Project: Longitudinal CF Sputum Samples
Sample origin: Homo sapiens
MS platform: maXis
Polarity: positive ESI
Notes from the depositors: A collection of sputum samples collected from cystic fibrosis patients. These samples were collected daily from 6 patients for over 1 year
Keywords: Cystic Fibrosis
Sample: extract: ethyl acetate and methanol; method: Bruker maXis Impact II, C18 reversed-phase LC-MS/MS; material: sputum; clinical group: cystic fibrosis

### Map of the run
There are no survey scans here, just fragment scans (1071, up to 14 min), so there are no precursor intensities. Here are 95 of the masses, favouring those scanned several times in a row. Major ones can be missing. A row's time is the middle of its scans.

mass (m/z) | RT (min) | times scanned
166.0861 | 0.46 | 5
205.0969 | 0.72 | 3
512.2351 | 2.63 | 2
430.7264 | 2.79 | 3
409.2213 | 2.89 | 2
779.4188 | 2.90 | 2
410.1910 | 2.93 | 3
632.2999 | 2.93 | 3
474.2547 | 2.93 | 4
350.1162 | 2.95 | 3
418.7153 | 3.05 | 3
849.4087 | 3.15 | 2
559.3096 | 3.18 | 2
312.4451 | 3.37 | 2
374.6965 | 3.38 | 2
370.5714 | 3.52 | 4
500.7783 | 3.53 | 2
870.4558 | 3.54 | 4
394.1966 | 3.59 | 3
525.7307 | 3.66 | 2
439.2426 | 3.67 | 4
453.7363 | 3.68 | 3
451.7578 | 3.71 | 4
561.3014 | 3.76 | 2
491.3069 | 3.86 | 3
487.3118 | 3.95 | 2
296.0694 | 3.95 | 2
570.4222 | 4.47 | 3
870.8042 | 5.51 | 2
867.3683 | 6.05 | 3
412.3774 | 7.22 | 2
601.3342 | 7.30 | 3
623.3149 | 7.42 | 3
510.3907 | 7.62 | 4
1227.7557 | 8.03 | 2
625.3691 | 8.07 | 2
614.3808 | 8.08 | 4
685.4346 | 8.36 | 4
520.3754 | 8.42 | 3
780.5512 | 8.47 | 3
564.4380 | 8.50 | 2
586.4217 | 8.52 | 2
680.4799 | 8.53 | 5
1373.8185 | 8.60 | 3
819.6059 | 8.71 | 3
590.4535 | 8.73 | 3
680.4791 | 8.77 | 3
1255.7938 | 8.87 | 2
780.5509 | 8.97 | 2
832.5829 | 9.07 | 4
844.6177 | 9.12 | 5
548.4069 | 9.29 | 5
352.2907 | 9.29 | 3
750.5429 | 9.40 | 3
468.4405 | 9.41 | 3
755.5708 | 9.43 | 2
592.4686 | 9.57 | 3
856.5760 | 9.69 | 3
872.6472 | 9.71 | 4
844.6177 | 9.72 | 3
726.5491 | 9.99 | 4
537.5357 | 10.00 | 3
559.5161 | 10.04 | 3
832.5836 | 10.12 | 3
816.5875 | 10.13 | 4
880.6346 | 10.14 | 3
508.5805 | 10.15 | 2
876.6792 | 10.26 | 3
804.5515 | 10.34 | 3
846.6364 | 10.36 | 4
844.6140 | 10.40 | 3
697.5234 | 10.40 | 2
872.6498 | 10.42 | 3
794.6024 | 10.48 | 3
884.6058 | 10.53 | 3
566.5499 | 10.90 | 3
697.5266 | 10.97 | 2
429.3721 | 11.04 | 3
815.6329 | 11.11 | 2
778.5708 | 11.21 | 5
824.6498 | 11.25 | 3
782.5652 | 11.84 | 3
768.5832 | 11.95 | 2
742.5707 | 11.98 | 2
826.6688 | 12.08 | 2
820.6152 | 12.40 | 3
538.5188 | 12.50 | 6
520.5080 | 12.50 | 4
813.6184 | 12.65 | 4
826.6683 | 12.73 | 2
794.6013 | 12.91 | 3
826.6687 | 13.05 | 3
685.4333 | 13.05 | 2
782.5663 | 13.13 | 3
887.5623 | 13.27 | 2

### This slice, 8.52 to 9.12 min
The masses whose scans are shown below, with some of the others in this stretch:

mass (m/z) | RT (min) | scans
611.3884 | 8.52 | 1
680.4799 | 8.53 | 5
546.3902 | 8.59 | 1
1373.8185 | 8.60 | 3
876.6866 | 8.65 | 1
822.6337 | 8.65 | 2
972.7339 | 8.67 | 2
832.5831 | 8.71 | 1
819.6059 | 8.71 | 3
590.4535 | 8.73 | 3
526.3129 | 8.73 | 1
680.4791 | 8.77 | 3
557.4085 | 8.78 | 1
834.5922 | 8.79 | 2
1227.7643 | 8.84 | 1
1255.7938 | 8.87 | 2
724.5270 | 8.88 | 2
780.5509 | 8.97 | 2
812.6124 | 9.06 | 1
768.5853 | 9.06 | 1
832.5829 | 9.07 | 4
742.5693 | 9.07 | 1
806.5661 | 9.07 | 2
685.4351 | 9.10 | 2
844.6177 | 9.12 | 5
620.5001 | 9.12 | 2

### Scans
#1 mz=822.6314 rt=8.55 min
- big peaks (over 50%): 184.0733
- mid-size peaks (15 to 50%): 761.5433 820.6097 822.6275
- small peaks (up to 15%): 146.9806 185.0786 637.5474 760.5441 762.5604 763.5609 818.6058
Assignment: Likely the lipid PC O-40:5 (C48H88NO7P, [M+H]+). This scan alone may not settle the call.
Assigned peaks: 822.6275 = precursor | 763.5609 = C45H80O7P+ (loss of C3H9N)

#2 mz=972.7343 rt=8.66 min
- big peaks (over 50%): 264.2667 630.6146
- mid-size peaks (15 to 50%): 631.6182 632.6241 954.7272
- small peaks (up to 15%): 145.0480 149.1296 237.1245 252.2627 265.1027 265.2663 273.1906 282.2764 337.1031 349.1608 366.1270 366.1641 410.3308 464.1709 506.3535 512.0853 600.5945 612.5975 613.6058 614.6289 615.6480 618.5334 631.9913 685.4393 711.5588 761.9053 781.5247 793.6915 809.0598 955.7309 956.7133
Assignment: Composition C54H102NO13+; not identified further. This scan alone may not settle the call.

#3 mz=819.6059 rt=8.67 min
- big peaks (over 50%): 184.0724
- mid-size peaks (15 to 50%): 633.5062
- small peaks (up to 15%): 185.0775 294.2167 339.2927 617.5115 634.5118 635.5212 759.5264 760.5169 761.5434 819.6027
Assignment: Best ion formula, uncertain: C48H85NO7P+. What was isolated is the M+1 isotope of that ion.

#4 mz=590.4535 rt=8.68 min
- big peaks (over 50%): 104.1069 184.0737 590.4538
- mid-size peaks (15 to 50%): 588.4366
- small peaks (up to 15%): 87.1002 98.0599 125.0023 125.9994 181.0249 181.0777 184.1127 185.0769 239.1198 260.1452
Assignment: Tentatively the lipid LPC O-24:2 (C32H64NO6P, [M+H]+).
Assigned peaks: 590.4538 = precursor | 104.1069 = C5H14NO+

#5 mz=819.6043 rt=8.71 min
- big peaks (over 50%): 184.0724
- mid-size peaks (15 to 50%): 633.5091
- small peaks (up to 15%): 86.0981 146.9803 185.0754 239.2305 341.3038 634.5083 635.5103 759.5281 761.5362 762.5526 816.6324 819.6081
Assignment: Best ion formula, uncertain: C48H85NO7P+. What was isolated is the M+1 isotope of that ion.

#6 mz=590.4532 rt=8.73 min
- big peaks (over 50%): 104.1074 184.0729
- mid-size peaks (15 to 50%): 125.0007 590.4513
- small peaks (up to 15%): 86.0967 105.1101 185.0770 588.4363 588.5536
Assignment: Tentatively the lipid LPC O-24:2 (C32H64NO6P, [M+H]+).
Assigned peaks: 590.4513 = precursor | 125.0007 = C2H6O4P+ | 104.1074 = C5H14NO+ | 86.0967 = C5H12N+

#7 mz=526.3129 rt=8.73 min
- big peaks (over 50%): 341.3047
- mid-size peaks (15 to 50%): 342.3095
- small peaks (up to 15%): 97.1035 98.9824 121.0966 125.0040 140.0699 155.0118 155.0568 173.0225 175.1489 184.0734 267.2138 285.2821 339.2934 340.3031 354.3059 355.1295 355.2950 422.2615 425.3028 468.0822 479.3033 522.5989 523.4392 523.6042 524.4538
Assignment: Likely the lipid LPS 18:0 (C24H48NO9P, [M+H]+).
Assigned peaks: 425.3028 = C21H46O6P+ | 341.3047 = C21H41O3+ | 175.1489 = C13H19+ | 140.0699 = C7H10NO2+

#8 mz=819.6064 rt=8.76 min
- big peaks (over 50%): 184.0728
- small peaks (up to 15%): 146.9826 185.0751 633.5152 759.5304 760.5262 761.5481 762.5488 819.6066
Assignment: Tentatively the lipid PC O-40:7 (C48H84NO7P, [M+H]+). What was isolated is the M+1 isotope of that ion.

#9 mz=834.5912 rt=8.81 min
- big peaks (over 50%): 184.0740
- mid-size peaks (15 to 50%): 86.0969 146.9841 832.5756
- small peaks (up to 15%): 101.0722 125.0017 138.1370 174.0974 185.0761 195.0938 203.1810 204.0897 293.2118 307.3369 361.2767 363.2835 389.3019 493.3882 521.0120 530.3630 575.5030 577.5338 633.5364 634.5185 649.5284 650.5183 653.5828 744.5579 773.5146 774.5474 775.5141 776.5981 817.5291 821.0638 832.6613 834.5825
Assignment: Tentatively the lipid PC 40:7 (C48H82NO8P, [M+H]+). What was isolated is the M+2 isotope of that ion.

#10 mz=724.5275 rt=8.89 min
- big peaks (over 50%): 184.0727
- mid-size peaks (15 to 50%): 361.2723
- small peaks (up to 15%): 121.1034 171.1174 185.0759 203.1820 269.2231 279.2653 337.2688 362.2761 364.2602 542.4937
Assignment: Composition C41H75NO7P+; not identified further. Class: Glycerophospholipids. This scan alone may not settle the call.
Assigned peaks: 364.2602 = C18H39NO4P+ | 361.2723 = C23H37O3+

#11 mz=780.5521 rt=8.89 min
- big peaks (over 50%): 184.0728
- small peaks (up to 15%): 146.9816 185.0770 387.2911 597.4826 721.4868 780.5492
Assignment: Best ion formula, uncertain: C42H80NNaO8P+.
Assigned peaks: 780.5492 = precursor | 146.9816 = C2H5NaO4P+

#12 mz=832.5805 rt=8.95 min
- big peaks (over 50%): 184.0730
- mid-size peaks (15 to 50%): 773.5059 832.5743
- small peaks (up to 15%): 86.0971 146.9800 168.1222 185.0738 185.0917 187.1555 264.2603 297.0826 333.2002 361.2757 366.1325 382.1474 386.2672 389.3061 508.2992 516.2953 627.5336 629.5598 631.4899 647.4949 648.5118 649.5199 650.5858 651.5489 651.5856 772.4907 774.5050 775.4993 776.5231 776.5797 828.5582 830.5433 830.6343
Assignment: Best ion formula, uncertain: C48H83NO8P+.
Assigned peaks: 776.5231 = C44H75NO8P+ (loss of C4H8) | 774.5050 = C44H73NO8P+ (loss of C4H10) | 649.5199 = C43H69O4+ | 627.5336 = C41H71O4+ | 389.3061 = C25H41O3+ | 386.2672 = C17H41NO6P+ | 86.0971 = C5H12N+

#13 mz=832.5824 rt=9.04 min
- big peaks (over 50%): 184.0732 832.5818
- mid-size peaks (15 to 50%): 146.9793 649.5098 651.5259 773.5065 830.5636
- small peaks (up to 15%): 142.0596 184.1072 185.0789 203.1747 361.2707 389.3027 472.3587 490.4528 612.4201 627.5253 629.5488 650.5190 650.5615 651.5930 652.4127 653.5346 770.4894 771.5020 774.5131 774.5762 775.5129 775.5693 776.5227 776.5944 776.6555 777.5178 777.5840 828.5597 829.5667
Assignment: Likely formula C48H82NO8P ([M+H]+, ion C48H83NO8P+).
Assigned peaks: 832.5818 = precursor | 776.5944 = C46H83NO6P+ (loss of C2O2) | 776.5227 = C44H75NO8P+ (loss of C4H8) | 775.5129 = C44H74NO8P+• | 774.5762 = C46H81NO6P+ (loss of C2H2O2) | 651.5930 = C41H79O5+ | 629.5488 = C41H73O4+ | 612.4201 = C37H59NO4P+

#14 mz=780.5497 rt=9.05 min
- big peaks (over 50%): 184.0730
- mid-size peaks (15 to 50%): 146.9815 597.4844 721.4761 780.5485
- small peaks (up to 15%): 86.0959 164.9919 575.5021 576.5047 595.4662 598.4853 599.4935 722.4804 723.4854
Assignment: Best ion formula, uncertain: C42H80NNaO8P+.
Assigned peaks: 780.5485 = precursor | 721.4761 = C39H71NaO8P+ (loss of C3H9N) | 146.9815 = C2H5NaO4P+

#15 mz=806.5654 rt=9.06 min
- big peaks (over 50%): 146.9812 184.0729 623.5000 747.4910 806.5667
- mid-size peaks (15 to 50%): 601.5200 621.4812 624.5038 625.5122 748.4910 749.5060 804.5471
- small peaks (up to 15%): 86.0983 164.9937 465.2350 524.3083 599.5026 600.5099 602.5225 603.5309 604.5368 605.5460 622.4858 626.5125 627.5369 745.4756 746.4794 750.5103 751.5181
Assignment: Likely formula C46H80NO8P ([M+H]+, ion C46H81NO8P+).
Assigned peaks: 806.5667 = precursor | 748.4910 = C42H71NO8P+ (loss of C4H10) | 623.5000 = C34H72O7P+ | 601.5200 = C39H69O4+ | 599.5026 = C39H67O4+

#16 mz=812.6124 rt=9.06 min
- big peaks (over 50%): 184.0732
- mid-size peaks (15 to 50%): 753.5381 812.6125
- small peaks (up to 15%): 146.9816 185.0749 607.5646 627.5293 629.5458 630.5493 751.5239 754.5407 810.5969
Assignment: Likely formula C46H86NO8P ([M+H]+, ion C46H87NO8P+).
Assigned peaks: 812.6125 = precursor | 607.5646 = C39H75O4+

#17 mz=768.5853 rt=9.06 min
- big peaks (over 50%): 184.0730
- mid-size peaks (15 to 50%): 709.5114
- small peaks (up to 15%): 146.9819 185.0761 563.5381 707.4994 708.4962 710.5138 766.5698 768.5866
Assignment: Likely formula C44H82NO7P ([M+H]+, ion C44H83NO7P+). This scan alone may not settle the call.
Assigned peaks: 768.5866 = precursor | 563.5381 = C37H71O3+

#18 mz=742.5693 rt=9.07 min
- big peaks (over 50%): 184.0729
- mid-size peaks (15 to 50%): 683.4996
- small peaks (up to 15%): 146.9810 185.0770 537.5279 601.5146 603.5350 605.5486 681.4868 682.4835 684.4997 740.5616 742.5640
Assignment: Likely the lipid PC O-34:3 (C42H80NO7P, [M+H]+).
Assigned peaks: 683.4996 = C39H72O7P+ (loss of C3H9N) | 605.5486 = C39H73O4+ | 603.5350 = C39H71O4+

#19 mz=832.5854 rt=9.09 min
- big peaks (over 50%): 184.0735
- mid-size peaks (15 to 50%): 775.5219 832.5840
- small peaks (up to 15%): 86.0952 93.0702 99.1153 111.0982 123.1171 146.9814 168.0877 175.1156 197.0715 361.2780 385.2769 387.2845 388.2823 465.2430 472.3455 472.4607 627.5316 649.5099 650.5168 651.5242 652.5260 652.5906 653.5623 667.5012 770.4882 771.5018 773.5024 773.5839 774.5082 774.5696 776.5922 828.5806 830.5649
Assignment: Likely formula C48H82NO8P ([M+H]+, ion C48H83NO8P+).
Assigned peaks: 832.5840 = precursor | 776.5922 = C46H83NO6P+ (loss of C2O2) | 774.5082 = C44H73NO8P+ (loss of C4H10) | 773.5839 = C47H82O6P+ (loss of CHNO2) | 653.5623 = C40H78O4P+ | 650.5168 = C42H68NO4+ | 123.1171 = C9H15+ | 93.0702 = C7H9+

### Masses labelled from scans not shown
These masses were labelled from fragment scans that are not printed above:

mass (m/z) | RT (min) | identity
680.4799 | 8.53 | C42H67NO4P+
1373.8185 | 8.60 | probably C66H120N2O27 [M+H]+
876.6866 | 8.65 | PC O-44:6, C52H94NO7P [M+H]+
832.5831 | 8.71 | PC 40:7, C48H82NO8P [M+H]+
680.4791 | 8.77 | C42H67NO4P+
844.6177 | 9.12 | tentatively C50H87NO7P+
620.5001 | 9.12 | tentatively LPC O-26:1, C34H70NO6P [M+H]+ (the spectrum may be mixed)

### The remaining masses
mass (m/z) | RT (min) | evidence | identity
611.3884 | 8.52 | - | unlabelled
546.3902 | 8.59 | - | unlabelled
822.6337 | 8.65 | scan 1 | likely PC O-40:5, C48H88NO7P [M+H]+
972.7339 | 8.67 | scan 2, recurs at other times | probably C54H102NO13+ (perhaps background, or a peak's tail)
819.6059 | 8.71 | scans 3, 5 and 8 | perhaps an isotope peak of C48H85NO7P+
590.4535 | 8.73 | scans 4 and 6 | tentatively LPC O-24:2, C32H64NO6P [M+H]+
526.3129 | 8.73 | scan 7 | likely LPS 18:0, C24H48NO9P [M+H]+
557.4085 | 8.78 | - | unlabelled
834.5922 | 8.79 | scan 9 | perhaps an isotope peak of C48H83NO8P+
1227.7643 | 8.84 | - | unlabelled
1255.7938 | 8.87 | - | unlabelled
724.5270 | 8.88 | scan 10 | probably C41H75NO7P+
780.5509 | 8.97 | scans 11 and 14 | tentatively C42H80NNaO8P+
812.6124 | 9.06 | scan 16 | probably C46H86NO8P [M+H]+
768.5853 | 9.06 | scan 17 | probably C44H82NO7P [M+H]+
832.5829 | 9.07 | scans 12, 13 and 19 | probably C48H82NO8P [M+H]+
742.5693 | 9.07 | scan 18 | likely PC O-34:3, C42H80NO7P [M+H]+
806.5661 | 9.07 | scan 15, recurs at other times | probably C46H80NO8P [M+H]+ (perhaps background, or a peak's tail)
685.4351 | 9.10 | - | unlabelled